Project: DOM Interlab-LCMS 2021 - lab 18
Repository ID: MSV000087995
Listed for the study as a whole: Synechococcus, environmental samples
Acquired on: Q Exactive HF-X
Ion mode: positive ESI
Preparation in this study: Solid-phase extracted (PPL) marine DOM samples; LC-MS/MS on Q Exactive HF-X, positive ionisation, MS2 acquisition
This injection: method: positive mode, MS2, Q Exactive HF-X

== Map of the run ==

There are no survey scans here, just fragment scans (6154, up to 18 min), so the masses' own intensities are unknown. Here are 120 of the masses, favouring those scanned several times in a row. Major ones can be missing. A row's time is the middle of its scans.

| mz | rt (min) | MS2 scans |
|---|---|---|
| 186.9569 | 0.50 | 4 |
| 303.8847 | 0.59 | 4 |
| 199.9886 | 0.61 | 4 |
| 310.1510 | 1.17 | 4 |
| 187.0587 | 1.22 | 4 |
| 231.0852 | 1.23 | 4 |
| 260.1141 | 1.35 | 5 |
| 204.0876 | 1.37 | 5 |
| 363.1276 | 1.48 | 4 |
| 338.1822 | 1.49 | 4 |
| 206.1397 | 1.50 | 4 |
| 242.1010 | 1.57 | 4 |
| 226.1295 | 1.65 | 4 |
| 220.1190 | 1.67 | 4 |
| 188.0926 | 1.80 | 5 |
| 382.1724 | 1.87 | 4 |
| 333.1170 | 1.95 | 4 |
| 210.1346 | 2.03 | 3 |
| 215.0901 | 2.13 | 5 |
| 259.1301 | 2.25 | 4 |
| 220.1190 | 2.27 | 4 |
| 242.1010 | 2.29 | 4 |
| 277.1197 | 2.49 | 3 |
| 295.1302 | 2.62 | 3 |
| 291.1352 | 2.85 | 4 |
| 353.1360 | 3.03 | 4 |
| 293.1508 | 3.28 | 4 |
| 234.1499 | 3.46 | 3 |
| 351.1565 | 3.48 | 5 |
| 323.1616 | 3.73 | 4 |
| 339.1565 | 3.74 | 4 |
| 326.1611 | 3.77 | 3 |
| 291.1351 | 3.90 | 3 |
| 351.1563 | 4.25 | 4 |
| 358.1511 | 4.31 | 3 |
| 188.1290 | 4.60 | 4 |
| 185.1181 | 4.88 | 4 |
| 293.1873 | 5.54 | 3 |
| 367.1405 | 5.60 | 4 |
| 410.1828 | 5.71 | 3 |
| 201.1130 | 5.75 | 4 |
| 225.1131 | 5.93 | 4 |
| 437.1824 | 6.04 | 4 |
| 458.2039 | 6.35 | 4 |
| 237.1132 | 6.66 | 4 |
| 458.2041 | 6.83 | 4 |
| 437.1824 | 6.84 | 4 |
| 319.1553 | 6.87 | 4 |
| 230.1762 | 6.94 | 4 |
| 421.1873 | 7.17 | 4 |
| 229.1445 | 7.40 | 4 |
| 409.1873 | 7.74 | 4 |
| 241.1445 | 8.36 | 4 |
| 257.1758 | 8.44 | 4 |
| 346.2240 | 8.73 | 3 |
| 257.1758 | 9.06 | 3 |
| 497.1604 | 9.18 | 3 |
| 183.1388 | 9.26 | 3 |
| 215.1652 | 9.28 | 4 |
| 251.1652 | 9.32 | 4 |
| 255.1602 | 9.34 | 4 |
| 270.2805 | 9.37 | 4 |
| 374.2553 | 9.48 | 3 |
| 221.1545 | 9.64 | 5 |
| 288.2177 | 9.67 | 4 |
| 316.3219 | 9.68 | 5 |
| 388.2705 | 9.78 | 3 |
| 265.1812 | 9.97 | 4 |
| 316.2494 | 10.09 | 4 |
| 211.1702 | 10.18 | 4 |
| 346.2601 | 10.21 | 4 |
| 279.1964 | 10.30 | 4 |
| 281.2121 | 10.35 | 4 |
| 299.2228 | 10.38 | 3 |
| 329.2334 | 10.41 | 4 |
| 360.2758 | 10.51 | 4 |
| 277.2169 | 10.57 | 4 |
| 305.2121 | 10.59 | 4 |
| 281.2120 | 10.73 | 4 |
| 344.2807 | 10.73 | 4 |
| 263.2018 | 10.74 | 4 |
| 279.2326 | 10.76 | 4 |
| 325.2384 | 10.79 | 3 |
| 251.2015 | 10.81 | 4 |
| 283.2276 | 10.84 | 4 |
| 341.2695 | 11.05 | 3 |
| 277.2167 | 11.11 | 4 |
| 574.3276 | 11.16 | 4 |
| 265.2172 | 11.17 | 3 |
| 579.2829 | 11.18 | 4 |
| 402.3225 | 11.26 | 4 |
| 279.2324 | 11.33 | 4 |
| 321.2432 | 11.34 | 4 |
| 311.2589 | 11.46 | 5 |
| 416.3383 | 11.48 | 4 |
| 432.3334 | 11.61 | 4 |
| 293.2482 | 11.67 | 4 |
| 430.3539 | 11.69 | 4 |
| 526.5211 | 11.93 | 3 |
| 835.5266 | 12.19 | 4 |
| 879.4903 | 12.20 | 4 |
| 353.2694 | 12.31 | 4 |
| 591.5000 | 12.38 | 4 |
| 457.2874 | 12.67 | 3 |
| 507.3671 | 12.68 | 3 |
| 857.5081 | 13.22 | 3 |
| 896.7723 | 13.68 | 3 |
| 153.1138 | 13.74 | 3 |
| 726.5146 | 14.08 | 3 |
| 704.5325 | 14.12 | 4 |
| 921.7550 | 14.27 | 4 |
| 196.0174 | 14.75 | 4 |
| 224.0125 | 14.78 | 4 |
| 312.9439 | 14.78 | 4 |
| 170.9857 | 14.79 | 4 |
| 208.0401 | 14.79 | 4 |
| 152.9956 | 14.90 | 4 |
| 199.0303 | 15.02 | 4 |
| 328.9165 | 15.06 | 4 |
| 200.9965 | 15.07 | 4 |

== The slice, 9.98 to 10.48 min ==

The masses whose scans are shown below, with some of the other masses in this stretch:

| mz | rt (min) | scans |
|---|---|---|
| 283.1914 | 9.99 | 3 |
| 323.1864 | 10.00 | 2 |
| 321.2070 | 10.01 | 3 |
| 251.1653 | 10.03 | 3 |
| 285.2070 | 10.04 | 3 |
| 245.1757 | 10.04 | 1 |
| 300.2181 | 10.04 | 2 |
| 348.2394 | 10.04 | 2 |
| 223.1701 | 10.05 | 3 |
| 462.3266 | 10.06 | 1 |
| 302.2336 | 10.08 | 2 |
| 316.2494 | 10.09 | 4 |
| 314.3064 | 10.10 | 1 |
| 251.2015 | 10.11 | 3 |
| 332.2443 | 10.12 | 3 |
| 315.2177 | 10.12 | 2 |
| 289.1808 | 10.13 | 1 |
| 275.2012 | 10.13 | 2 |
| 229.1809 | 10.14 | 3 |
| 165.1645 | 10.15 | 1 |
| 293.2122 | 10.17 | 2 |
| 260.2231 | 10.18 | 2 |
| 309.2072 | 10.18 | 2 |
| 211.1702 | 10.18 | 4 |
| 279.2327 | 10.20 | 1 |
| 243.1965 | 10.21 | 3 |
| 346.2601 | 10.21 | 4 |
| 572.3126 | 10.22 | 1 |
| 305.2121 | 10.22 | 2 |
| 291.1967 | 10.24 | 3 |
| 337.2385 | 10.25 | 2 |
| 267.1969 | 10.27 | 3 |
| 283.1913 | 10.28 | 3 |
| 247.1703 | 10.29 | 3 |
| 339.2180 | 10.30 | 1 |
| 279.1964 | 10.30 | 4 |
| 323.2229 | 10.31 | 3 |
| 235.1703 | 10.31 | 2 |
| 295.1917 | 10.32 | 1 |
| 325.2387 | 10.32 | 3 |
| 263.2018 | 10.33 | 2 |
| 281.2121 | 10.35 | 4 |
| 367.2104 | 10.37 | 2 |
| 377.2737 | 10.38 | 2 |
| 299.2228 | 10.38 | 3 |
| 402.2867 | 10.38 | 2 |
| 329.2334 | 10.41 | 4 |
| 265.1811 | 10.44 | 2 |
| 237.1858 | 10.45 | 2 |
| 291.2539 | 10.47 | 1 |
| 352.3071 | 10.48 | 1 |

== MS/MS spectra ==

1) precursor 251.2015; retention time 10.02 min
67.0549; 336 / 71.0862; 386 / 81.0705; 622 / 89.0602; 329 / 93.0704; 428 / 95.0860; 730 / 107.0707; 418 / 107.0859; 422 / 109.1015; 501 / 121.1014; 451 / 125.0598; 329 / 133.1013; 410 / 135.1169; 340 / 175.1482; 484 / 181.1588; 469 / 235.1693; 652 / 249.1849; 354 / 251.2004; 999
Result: The ion is C16H27O2+. Estimated probability 1.00.
Peak assignments: 67.0549 C5H7+ loss of C11H20O2; 71.0862 C5H11+ loss of C11H16O2; 81.0705 C6H9+ loss of C10H18O2; 93.0704 C7H9+ loss of C9H18O2; 95.0860 C7H11+ loss of C9H16O2; 107.0859 C8H11+ loss of C8H16O2; 109.1015 C8H13+ loss of C8H14O2; 125.0598 C7H9O2+ loss of C9H18; 133.1013 C10H13+ loss of C6H14O2; 135.1169 C10H15+ loss of C6H12O2; 175.1482 C13H19+ loss of C3H8O2; 181.1588 C12H21O+ loss of C4H6O; 235.1693 C15H23O2+ loss of CH4; 251.2004 C16H27O2+ (precursor)

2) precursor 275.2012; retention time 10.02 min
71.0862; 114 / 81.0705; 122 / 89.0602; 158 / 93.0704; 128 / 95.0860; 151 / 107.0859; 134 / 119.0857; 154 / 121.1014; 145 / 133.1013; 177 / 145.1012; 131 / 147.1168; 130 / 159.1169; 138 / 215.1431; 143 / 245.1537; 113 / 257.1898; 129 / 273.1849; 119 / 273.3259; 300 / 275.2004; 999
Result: The ion is C18H27O2+. Estimated probability 0.99.
Peak assignments: 71.0862 C5H11+; 81.0705 C6H9+ loss of C12H18O2; 93.0704 C7H9+ loss of C11H18O2; 95.0860 C7H11+ loss of C11H16O2; 107.0859 C8H11+ loss of C10H16O2; 119.0857 C9H11+ loss of C9H16O2; 133.1013 C10H13+ loss of C8H14O2; 145.1012 C11H13+ loss of C7H14O2; 147.1168 C11H15+ loss of C7H12O2; 159.1169 C12H15+ loss of C6H12O2; 215.1431 C15H19O+ loss of C3H8O; 245.1537 C16H21O2+ loss of C2H6; 257.1898 C18H25O+ loss of H2O; 275.2004 C18H27O2+ (precursor)

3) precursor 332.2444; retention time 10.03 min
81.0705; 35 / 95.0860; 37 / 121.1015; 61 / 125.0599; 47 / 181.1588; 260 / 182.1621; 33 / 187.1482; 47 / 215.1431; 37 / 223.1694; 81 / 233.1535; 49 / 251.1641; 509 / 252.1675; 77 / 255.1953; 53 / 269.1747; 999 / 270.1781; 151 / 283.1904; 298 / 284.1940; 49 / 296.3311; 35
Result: Likely formula C17H30O5 ([M+NH4]+, ion C17H34NO5+). Estimated probability 0.97.
Peak assignments: 125.0599 C7H9O2+; 181.1588 C12H21O+ loss of C5H13NO4; 187.1482 C14H19+; 223.1694 C14H23O2+; 233.1535 C15H21O2+; 251.1641 C15H23O3+; 255.1953 C15H27O3+ loss of C2H7NO2; 269.1747 C15H25O4+; 283.1904 C16H27O4+

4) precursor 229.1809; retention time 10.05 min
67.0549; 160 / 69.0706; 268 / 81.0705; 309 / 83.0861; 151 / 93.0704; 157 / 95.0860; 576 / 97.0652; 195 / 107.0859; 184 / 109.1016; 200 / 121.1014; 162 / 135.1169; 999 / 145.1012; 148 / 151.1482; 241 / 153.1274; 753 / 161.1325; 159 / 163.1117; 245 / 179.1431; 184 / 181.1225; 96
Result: Likely formula C13H24O3 ([M+H]+, ion C13H25O3+). Estimated probability 0.95.
Peak assignments: 67.0549 C5H7+ loss of C8H18O3; 69.0706 C5H9+ loss of C8H16O3; 81.0705 C6H9+ loss of C7H16O3; 83.0861 C6H11+ loss of C7H14O3; 93.0704 C7H9+; 95.0860 C7H11+ loss of C6H14O3; 97.0652 C6H9O+ loss of C7H16O2; 107.0859 C8H11+; 109.1016 C8H13+ loss of C5H12O3; 135.1169 C10H15+; 145.1012 C11H13+; 151.1482 C11H19+ loss of C2H6O3; 153.1274 C10H17O+ loss of C3H8O2; 161.1325 C12H17+; 163.1117 C11H15O+; 179.1431 C12H19O+; 181.1225 C11H17O2+

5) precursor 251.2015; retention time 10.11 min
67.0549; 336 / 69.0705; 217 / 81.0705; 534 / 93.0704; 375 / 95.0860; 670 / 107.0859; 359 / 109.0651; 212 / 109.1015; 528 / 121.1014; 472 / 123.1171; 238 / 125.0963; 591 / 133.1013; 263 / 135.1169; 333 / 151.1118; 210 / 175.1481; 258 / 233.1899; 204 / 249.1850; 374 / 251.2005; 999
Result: The ion is C16H27O2+. Estimated probability 1.00.
Peak assignments: 67.0549 C5H7+ loss of C11H20O2; 69.0705 C5H9+ loss of C11H18O2; 81.0705 C6H9+ loss of C10H18O2; 93.0704 C7H9+ loss of C9H18O2; 95.0860 C7H11+ loss of C9H16O2; 107.0859 C8H11+ loss of C8H16O2; 109.0651 C7H9O+ loss of C9H18O; 109.1015 C8H13+ loss of C8H14O2; 123.1171 C9H15+ loss of C7H12O2; 125.0963 C8H13O+ loss of C8H14O; 133.1013 C10H13+ loss of C6H14O2; 135.1169 C10H15+ loss of C6H12O2; 151.1118 C10H15O+ loss of C6H12O; 175.1481 C13H19+ loss of C3H8O2; 233.1899 C16H25O+ loss of H2O; 251.2005 C16H27O2+ (precursor)

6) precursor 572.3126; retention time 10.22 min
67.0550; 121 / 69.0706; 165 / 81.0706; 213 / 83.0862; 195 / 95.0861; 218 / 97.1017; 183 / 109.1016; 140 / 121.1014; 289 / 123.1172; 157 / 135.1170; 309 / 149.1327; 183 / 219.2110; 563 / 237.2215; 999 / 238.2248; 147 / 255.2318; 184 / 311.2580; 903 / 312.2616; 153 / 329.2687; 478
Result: Likely the lipid SQMG 16:1 (C25H46O11S, [M+NH4]+). Estimated probability 0.77.
Peak assignments: 67.0550 C5H7+; 69.0706 C5H9+; 81.0706 C6H9+; 83.0862 C6H11+; 95.0861 C7H11+; 97.1017 C7H13+; 109.1016 C8H13+; 123.1172 C9H15+; 135.1170 C10H15+; 149.1327 C11H17+; 219.2110 C16H27+; 237.2215 C16H29O+; 255.2318 C16H31O2+; 311.2580 C19H35O3+; 329.2687 C19H37O4+

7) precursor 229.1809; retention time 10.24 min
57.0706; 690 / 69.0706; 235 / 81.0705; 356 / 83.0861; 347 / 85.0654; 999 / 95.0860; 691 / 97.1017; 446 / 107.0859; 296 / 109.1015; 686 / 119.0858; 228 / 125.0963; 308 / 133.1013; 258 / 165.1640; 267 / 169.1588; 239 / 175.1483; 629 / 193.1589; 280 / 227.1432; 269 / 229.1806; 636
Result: The ion is C13H25O3+. Estimated probability 1.00.
Peak assignments: 57.0706 C4H9+ loss of C9H16O3; 69.0706 C5H9+ loss of C8H16O3; 81.0705 C6H9+ loss of C7H16O3; 83.0861 C6H11+ loss of C7H14O3; 85.0654 C5H9O+ loss of C8H16O2; 95.0860 C7H11+ loss of C6H14O3; 97.1017 C7H13+ loss of C6H12O3; 107.0859 C8H11+; 109.1015 C8H13+ loss of C5H12O3; 119.0858 C9H11+; 125.0963 C8H13O+ loss of C5H12O2; 133.1013 C10H13+; 165.1640 C12H21+ loss of CH2O2 + H2O; 169.1588 C11H21O+ loss of C2H4O2; 175.1483 C13H19+ loss of 3 H2O; 193.1589 C13H21O+ loss of 2 H2O; 229.1806 C13H25O3+ (precursor)

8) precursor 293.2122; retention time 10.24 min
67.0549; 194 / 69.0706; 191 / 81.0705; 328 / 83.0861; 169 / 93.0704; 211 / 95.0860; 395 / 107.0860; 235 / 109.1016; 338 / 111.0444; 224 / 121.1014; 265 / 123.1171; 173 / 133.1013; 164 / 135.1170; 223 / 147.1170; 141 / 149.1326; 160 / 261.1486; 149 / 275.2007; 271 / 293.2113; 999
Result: The ion is C18H29O3+. Estimated probability 1.00. Likely class: Fatty Acyls.
Peak assignments: 67.0549 C5H7+; 69.0706 C5H9+; 81.0705 C6H9+; 83.0861 C6H11+; 93.0704 C7H9+; 95.0860 C7H11+ loss of C11H18O3; 107.0860 C8H11+ loss of C10H18O3; 109.1016 C8H13+ loss of C10H16O3; 111.0444 C6H7O2+ loss of C12H22O; 123.1171 C9H15+ loss of C9H14O3; 133.1013 C10H13+ loss of C8H16O3; 135.1170 C10H15+ loss of C8H14O3; 147.1170 C11H15+ loss of C7H14O3; 149.1326 C11H17+ loss of C7H12O3; 275.2007 C18H27O2+ loss of H2O; 293.2113 C18H29O3+ (precursor)

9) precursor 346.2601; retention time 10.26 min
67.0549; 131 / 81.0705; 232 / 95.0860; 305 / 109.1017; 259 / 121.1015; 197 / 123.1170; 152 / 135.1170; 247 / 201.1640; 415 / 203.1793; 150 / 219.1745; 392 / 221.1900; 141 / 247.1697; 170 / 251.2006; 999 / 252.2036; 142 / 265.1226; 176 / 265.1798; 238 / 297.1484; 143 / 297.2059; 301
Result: Likely formula C18H32O5 ([M+NH4]+, ion C18H36NO5+). Estimated probability 0.95.
Peak assignments: 67.0549 C5H7+; 81.0705 C6H9+; 95.0860 C7H11+; 109.1017 C8H13+; 123.1170 C9H15+; 135.1170 C10H15+; 201.1640 C15H21+; 203.1793 C15H23+; 219.1745 C15H23O+; 221.1900 C15H25O+; 247.1697 C16H23O2+; 251.2006 C16H27O2+; 265.1798 C16H25O3+; 297.2059 C17H29O4+

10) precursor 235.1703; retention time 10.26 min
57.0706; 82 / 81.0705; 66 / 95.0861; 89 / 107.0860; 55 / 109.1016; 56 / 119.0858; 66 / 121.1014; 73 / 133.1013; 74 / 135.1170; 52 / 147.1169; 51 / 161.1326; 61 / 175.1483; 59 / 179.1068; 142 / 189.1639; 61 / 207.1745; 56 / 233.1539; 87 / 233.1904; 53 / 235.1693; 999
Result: The ion is C15H23O2+. Estimated probability 1.00.
Peak assignments: 57.0706 C4H9+ loss of C11H14O2; 81.0705 C6H9+ loss of C9H14O2; 95.0861 C7H11+ loss of C8H12O2; 107.0860 C8H11+ loss of C7H12O2; 109.1016 C8H13+ loss of C7H10O2; 119.0858 C9H11+ loss of C6H12O2; 133.1013 C10H13+ loss of C5H10O2; 135.1170 C10H15+ loss of C5H8O2; 147.1169 C11H15+ loss of C4H8O2; 161.1326 C12H17+ loss of C3H6O2; 175.1483 C13H19+ loss of C2H4O2; 179.1068 C11H15O2+ loss of C4H8; 189.1639 C14H21+ loss of CH2O2; 207.1745 C14H23O+ loss of CO; 235.1693 C15H23O2+ (precursor)

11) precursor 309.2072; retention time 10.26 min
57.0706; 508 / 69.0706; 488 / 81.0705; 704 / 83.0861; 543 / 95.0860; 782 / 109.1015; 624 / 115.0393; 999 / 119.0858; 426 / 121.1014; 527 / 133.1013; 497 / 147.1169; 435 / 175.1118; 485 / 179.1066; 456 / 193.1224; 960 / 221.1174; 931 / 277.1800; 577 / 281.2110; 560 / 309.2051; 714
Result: The ion is C18H29O4+. Estimated probability 0.96.
Peak assignments: 57.0706 C4H9+; 69.0706 C5H9+; 81.0705 C6H9+; 83.0861 C6H11+; 95.0860 C7H11+; 109.1015 C8H13+; 115.0393 C5H7O3+ loss of C13H22O; 119.0858 C9H11+ loss of C9H18O4; 133.1013 C10H13+ loss of C8H16O4; 147.1169 C11H15+ loss of C7H14O4; 175.1118 C12H15O+ loss of C6H14O3; 179.1066 C11H15O2+ loss of C7H14O2; 193.1224 C12H17O2+ loss of C6H12O2; 221.1174 C13H17O3+ loss of C5H12O; 277.1800 C17H25O3+ loss of CH4O; 281.2110 C17H29O3+ loss of CO; 309.2051 C18H29O4+ (precursor)

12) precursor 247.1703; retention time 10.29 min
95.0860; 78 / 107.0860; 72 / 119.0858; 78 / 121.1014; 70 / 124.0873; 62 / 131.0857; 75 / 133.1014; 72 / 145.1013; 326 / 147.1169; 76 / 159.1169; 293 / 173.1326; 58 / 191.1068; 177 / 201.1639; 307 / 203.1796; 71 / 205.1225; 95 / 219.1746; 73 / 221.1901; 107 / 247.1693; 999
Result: The ion is C16H23O2+. Estimated probability 1.00.
Peak assignments: 95.0860 C7H11+ loss of C9H12O2; 107.0860 C8H11+ loss of C8H12O2; 119.0858 C9H11+ loss of C7H12O2; 131.0857 C10H11+ loss of C6H12O2; 133.1014 C10H13+ loss of C6H10O2; 145.1013 C11H13+ loss of C5H10O2; 147.1169 C11H15+ loss of C5H8O2; 159.1169 C12H15+ loss of C4H8O2; 173.1326 C13H17+ loss of C3H6O2; 191.1068 C12H15O2+ loss of C4H8; 201.1639 C15H21+ loss of CH2O2; 203.1796 C15H23+ loss of CO2; 205.1225 C13H17O2+ loss of C3H6; 219.1746 C15H23O+ loss of CO; 247.1693 C16H23O2+ (precursor)

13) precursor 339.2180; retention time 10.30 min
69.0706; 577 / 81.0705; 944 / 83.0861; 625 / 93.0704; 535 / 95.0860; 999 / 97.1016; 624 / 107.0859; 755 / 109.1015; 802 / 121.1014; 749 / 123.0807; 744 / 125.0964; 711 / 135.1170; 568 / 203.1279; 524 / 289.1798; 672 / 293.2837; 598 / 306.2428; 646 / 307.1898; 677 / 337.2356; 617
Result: The ion is C19H31O5+. Estimated probability 1.00.
Peak assignments: 69.0706 C5H9+; 81.0705 C6H9+; 83.0861 C6H11+; 93.0704 C7H9+; 95.0860 C7H11+; 97.1016 C7H13+; 107.0859 C8H11+; 109.1015 C8H13+; 123.0807 C8H11O+; 125.0964 C8H13O+; 135.1170 C10H15+; 203.1279 C10H19O4+ loss of C9H12O; 289.1798 C18H25O3+; 307.1898 C18H27O4+ loss of CH4O

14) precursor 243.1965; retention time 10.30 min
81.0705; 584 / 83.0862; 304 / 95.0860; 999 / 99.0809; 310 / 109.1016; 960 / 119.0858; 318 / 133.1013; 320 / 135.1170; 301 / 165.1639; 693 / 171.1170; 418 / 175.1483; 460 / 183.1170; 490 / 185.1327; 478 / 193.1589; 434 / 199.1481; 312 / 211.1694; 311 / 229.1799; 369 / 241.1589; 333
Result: Likely formula C14H26O3 ([M+H]+, ion C14H27O3+). Estimated probability 0.94.
Chance of each structure for C14H26O3 [M+H]+: 0.09 methyl 8-oxotridecanoate, CCCCCC(=O)CCCCCCC(=O)OC; 0.04 methyl 12-oxotridecanoate, COC(=O)CCCCCCCCCCC(C)=O; 0.04 methyl 9-oxotridecanoate, CCCCC(=O)CCCCCCCC(=O)OC; 0.83 other
Peak assignments: 81.0705 C6H9+ loss of C8H18O3; 83.0862 C6H11+ loss of C8H16O3; 95.0860 C7H11+ loss of C7H16O3; 99.0809 C6H11O+ loss of C8H16O2; 109.1016 C8H13+ loss of C6H14O3; 119.0858 C9H11+; 133.1013 C10H13+; 165.1639 C12H21+ loss of C2H6O3; 175.1483 C13H19+; 193.1589 C13H21O+; 211.1694 C13H23O2+ loss of CH4O; 229.1799 C13H25O3+ loss of CH2

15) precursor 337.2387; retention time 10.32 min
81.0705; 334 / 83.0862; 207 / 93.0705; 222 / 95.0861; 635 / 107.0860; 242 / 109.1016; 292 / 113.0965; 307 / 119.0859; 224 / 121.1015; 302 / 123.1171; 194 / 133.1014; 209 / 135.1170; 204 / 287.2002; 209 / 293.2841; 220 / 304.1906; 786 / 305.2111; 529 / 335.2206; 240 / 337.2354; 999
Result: Losses from the precursor: CH4O to 305.2111. Low-mass fragments fit 135.1170 C10H15+, 133.1014 C10H13+, 123.1171 C9H15+, 119.0859 C9H11+, 113.0965 C7H13O+, 109.1016 C8H13+, 107.0860 C8H11+, 95.0861 C7H11+, 93.0705 C7H9+, 83.0862 C6H11+, 81.0705 C6H9+. Formula: undetermined. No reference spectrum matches.

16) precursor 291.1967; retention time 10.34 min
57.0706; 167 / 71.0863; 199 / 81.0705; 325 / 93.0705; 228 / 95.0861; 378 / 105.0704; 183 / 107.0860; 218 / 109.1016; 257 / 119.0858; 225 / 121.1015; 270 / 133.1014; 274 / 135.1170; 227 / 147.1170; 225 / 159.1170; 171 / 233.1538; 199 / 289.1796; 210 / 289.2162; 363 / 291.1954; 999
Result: The ion is C18H27O3+. Estimated probability 1.00.
Peak assignments: 57.0706 C4H9+; 71.0863 C5H11+; 81.0705 C6H9+; 93.0705 C7H9+ loss of C11H18O3; 95.0861 C7H11+ loss of C11H16O3; 105.0704 C8H9+ loss of C10H18O3; 107.0860 C8H11+ loss of C10H16O3; 109.1016 C8H13+ loss of C10H14O3; 119.0858 C9H11+ loss of C9H16O3; 133.1014 C10H13+ loss of C8H14O3; 135.1170 C10H15+ loss of C8H12O3; 147.1170 C11H15+ loss of C7H12O3; 159.1170 C12H15+ loss of C6H12O3; 233.1538 C15H21O2+ loss of C3H6O; 291.1954 C18H27O3+ (precursor)

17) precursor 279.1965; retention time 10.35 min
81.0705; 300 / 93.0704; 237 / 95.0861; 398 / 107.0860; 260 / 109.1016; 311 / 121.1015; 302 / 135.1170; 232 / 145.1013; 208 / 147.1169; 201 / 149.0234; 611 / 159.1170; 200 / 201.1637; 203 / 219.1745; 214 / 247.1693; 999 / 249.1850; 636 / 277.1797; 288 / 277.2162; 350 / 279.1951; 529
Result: The ion is C17H27O3+. Estimated probability 1.00.
Peak assignments: 81.0705 C6H9+ loss of C11H18O3; 93.0704 C7H9+ loss of C10H18O3; 95.0861 C7H11+ loss of C10H16O3; 107.0860 C8H11+ loss of C9H16O3; 109.1016 C8H13+ loss of C9H14O3; 135.1170 C10H15+ loss of C7H12O3; 145.1013 C11H13+ loss of C6H14O3; 147.1169 C11H15+ loss of C6H12O3; 159.1170 C12H15+ loss of C5H12O3; 201.1637 C15H21+ loss of C2H6O3; 219.1745 C15H23O+ loss of C2H4O2; 247.1693 C16H23O2+ loss of CH4O; 249.1850 C16H25O2+ loss of CH2O; 279.1951 C17H27O3+ (precursor)

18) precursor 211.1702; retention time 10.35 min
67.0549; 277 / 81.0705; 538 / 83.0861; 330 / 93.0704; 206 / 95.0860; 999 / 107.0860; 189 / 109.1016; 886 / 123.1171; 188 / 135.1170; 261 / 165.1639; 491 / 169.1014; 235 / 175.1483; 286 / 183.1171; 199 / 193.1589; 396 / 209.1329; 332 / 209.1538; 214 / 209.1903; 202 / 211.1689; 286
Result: The ion is C13H23O2+. Estimated probability 1.00.
Peak assignments: 67.0549 C5H7+ loss of C8H16O2; 81.0705 C6H9+ loss of C7H14O2; 83.0861 C6H11+ loss of C7H12O2; 93.0704 C7H9+ loss of C6H14O2; 95.0860 C7H11+ loss of C6H12O2; 107.0860 C8H11+ loss of C5H12O2; 109.1016 C8H13+ loss of C5H10O2; 123.1171 C9H15+ loss of C4H8O2; 135.1170 C10H15+ loss of C3H8O2; 165.1639 C12H21+ loss of CH2O2; 175.1483 C13H19+ loss of 2 H2O; 193.1589 C13H21O+ loss of H2O; 211.1689 C13H23O2+ (precursor)

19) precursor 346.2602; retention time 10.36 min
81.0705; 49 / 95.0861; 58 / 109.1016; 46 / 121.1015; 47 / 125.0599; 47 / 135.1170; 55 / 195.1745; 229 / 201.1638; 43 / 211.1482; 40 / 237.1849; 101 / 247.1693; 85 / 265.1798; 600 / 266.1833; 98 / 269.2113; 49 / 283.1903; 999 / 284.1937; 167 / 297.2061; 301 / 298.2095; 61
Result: Likely formula C18H32O5 ([M+NH4]+, ion C18H36NO5+). Estimated probability 0.97.
Peak assignments: 81.0705 C6H9+; 95.0861 C7H11+; 109.1016 C8H13+; 125.0599 C7H9O2+; 135.1170 C10H15+; 195.1745 C13H23O+ loss of C5H13NO4; 201.1638 C15H21+; 237.1849 C15H25O2+; 247.1693 C16H23O2+; 265.1798 C16H25O3+; 269.2113 C16H29O3+ loss of C2H7NO2; 283.1903 C16H27O4+; 297.2061 C17H29O4+

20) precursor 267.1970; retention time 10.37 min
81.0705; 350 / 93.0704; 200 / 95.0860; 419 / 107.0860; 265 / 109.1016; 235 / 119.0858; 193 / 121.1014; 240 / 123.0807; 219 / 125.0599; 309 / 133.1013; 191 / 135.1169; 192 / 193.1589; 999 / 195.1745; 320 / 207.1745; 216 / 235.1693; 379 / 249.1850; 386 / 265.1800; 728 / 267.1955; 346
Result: The ion is C16H27O3+. Estimated probability 1.00.
Peak assignments: 81.0705 C6H9+ loss of C10H18O3; 93.0704 C7H9+ loss of C9H18O3; 95.0860 C7H11+ loss of C9H16O3; 107.0860 C8H11+ loss of C8H16O3; 109.1016 C8H13+ loss of C8H14O3; 119.0858 C9H11+ loss of C7H16O3; 123.0807 C8H11O+ loss of C8H16O2; 125.0599 C7H9O2+ loss of C9H18O; 133.1013 C10H13+ loss of C6H14O3; 135.1169 C10H15+ loss of C6H12O3; 193.1589 C13H21O+ loss of C3H6O2; 195.1745 C13H23O+ loss of C3H4O2; 207.1745 C14H23O+ loss of C2H4O2; 235.1693 C15H23O2+ loss of CH4O; 249.1850 C16H25O2+ loss of H2O; 267.1955 C16H27O3+ (precursor)

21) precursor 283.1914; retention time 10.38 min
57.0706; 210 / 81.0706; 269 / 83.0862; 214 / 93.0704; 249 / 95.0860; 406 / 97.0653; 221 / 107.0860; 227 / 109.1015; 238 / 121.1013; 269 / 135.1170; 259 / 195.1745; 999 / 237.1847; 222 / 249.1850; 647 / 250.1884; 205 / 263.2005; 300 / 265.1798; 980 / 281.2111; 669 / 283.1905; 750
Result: The ion is C16H27O4+. Possibly formed in the source. Estimated probability 1.00.
Peak assignments: 57.0706 C4H9+; 81.0706 C6H9+; 83.0862 C6H11+; 93.0704 C7H9+ loss of C9H18O4; 95.0860 C7H11+ loss of C9H16O4; 97.0653 C6H9O+ loss of C10H18O3; 107.0860 C8H11+ loss of C8H16O4; 109.1015 C8H13+ loss of C8H14O4; 135.1170 C10H15+ loss of C6H12O4; 195.1745 C13H23O+ loss of C3H4O3; 237.1847 C15H25O2+ loss of CH2O2; 265.1798 C16H25O3+ loss of H2O; 283.1905 C16H27O4+ (precursor)

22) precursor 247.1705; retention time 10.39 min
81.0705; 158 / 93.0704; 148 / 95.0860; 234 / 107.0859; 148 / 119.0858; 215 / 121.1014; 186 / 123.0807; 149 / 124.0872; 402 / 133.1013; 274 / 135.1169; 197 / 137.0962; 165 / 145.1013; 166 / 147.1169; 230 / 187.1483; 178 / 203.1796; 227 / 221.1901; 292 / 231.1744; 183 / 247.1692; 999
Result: The ion is C16H23O2+. Estimated probability 0.99.
Peak assignments: 81.0705 C6H9+ loss of C10H14O2; 93.0704 C7H9+ loss of C9H14O2; 95.0860 C7H11+ loss of C9H12O2; 107.0859 C8H11+ loss of C8H12O2; 119.0858 C9H11+ loss of C7H12O2; 123.0807 C8H11O+ loss of C8H12O; 133.1013 C10H13+ loss of C6H10O2; 135.1169 C10H15+ loss of C6H8O2; 137.0962 C9H13O+ loss of C7H10O; 145.1013 C11H13+ loss of C5H10O2; 147.1169 C11H15+ loss of C5H8O2; 187.1483 C14H19+ loss of C2H4O2; 203.1796 C15H23+ loss of CO2; 247.1692 C16H23O2+ (precursor)

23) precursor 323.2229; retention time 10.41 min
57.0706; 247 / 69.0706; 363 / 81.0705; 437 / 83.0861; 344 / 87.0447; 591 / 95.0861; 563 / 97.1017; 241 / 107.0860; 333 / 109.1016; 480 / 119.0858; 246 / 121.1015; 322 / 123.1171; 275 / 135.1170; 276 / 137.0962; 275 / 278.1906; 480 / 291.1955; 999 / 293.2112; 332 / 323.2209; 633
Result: The ion is C19H31O4+. Estimated probability 0.99.
Peak assignments: 57.0706 C4H9+; 69.0706 C5H9+; 81.0705 C6H9+; 83.0861 C6H11+; 87.0447 C4H7O2+; 95.0861 C7H11+; 97.1017 C7H13+; 107.0860 C8H11+; 109.1016 C8H13+; 119.0858 C9H11+; 123.1171 C9H15+; 135.1170 C10H15+ loss of C9H16O4; 137.0962 C9H13O+ loss of C10H18O3; 291.1955 C18H27O3+ loss of CH4O; 293.2112 C18H29O3+ loss of CH2O; 323.2209 C19H31O4+ (precursor)

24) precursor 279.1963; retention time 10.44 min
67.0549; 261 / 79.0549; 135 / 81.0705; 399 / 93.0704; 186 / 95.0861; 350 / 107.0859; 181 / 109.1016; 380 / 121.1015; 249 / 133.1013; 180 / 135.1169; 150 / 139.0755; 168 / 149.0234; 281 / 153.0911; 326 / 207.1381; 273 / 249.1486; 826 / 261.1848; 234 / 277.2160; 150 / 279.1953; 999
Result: The ion is C17H27O3+. Estimated probability 0.97.
Peak assignments: 67.0549 C5H7+; 79.0549 C6H7+; 81.0705 C6H9+ loss of C11H18O3; 93.0704 C7H9+ loss of C10H18O3; 95.0861 C7H11+ loss of C10H16O3; 107.0859 C8H11+ loss of C9H16O3; 109.1016 C8H13+ loss of C9H14O3; 133.1013 C10H13+ loss of C7H14O3; 135.1169 C10H15+ loss of C7H12O3; 139.0755 C8H11O2+ loss of C9H16O; 153.0911 C9H13O2+ loss of C8H14O; 207.1381 C13H19O2+ loss of C4H8O; 249.1486 C15H21O3+ loss of C2H6; 261.1848 C17H25O2+ loss of H2O; 279.1953 C17H27O3+ (precursor)

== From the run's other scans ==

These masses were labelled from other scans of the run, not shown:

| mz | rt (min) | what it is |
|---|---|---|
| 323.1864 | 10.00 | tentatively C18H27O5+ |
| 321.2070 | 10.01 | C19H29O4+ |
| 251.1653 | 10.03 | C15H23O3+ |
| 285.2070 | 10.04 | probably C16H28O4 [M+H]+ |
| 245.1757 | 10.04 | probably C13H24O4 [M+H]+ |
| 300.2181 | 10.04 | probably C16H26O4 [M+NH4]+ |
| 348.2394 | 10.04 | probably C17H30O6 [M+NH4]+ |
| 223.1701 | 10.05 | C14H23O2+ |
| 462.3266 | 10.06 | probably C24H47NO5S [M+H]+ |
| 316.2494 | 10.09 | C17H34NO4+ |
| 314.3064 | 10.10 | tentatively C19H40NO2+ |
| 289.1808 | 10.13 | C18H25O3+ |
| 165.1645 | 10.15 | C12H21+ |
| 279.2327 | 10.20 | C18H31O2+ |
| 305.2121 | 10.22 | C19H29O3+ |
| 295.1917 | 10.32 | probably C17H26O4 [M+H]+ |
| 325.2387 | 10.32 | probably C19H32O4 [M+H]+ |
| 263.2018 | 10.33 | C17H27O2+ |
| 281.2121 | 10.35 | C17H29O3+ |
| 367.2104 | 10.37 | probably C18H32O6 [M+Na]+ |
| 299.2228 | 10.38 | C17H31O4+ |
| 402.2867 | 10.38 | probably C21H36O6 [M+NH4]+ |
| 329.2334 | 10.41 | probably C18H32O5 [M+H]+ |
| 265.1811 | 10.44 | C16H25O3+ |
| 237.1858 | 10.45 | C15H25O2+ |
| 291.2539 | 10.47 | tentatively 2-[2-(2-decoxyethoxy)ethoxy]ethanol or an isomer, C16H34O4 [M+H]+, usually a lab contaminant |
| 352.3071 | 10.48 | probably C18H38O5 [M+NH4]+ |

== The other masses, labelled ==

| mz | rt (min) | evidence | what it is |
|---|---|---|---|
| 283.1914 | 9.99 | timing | probably [M+H]+ of the molecule that gives 300.2181 (C16H26O4) |
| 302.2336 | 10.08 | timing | probably [M+NH4]+ of the molecule that gives 285.2070 (C16H28O4) |
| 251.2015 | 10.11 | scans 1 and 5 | C16H27O2+ |
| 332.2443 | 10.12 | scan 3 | probably C17H30O5 [M+NH4]+ |
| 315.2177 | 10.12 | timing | probably [M+H]+ of the molecule that gives 332.2443 (C17H30O5) |
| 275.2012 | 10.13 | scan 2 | C18H27O2+ |
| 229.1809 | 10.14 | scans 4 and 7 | probably C13H24O3 [M+H]+ |
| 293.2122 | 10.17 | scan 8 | C18H29O3+ |
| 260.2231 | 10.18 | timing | probably [M+NH4]+ of the molecule that gives 243.1965 (C14H26O3) |
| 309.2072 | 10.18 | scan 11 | C18H29O4+ |
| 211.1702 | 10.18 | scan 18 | C13H23O2+ |
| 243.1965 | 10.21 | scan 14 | probably C14H26O3 [M+H]+ |
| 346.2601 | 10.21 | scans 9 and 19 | probably C18H32O5 [M+NH4]+ |
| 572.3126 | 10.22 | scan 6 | likely SQMG 16:1, C25H46O11S [M+NH4]+ |
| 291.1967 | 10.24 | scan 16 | C18H27O3+ |
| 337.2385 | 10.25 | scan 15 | unassigned |
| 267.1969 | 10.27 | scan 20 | C16H27O3+ |
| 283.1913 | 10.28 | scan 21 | C16H27O4+ |
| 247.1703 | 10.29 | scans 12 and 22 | C16H23O2+ |
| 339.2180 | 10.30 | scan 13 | C19H31O5+ |
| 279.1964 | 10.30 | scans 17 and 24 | C17H27O3+ |
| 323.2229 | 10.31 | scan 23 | C19H31O4+ |
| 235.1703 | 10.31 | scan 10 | C15H23O2+ |
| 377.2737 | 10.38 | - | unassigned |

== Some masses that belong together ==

- At 10.04 min, 2 masses probably come from one molecule, C16H28O4: 285.2070 [M+H]+ and 302.2336 [M+NH4]+.
- At 10.04 min, 2 masses probably come from one molecule, C16H26O4: 300.2181 [M+NH4]+ and 283.1914 [M+H]+.
- At 10.12 min, 2 masses probably come from one molecule, C17H30O5: 332.2443 [M+NH4]+ and 315.2177 [M+H]+.
- At 10.21 min, 2 masses probably come from one molecule, C14H26O3: 243.1965 [M+H]+ and 260.2231 [M+NH4]+.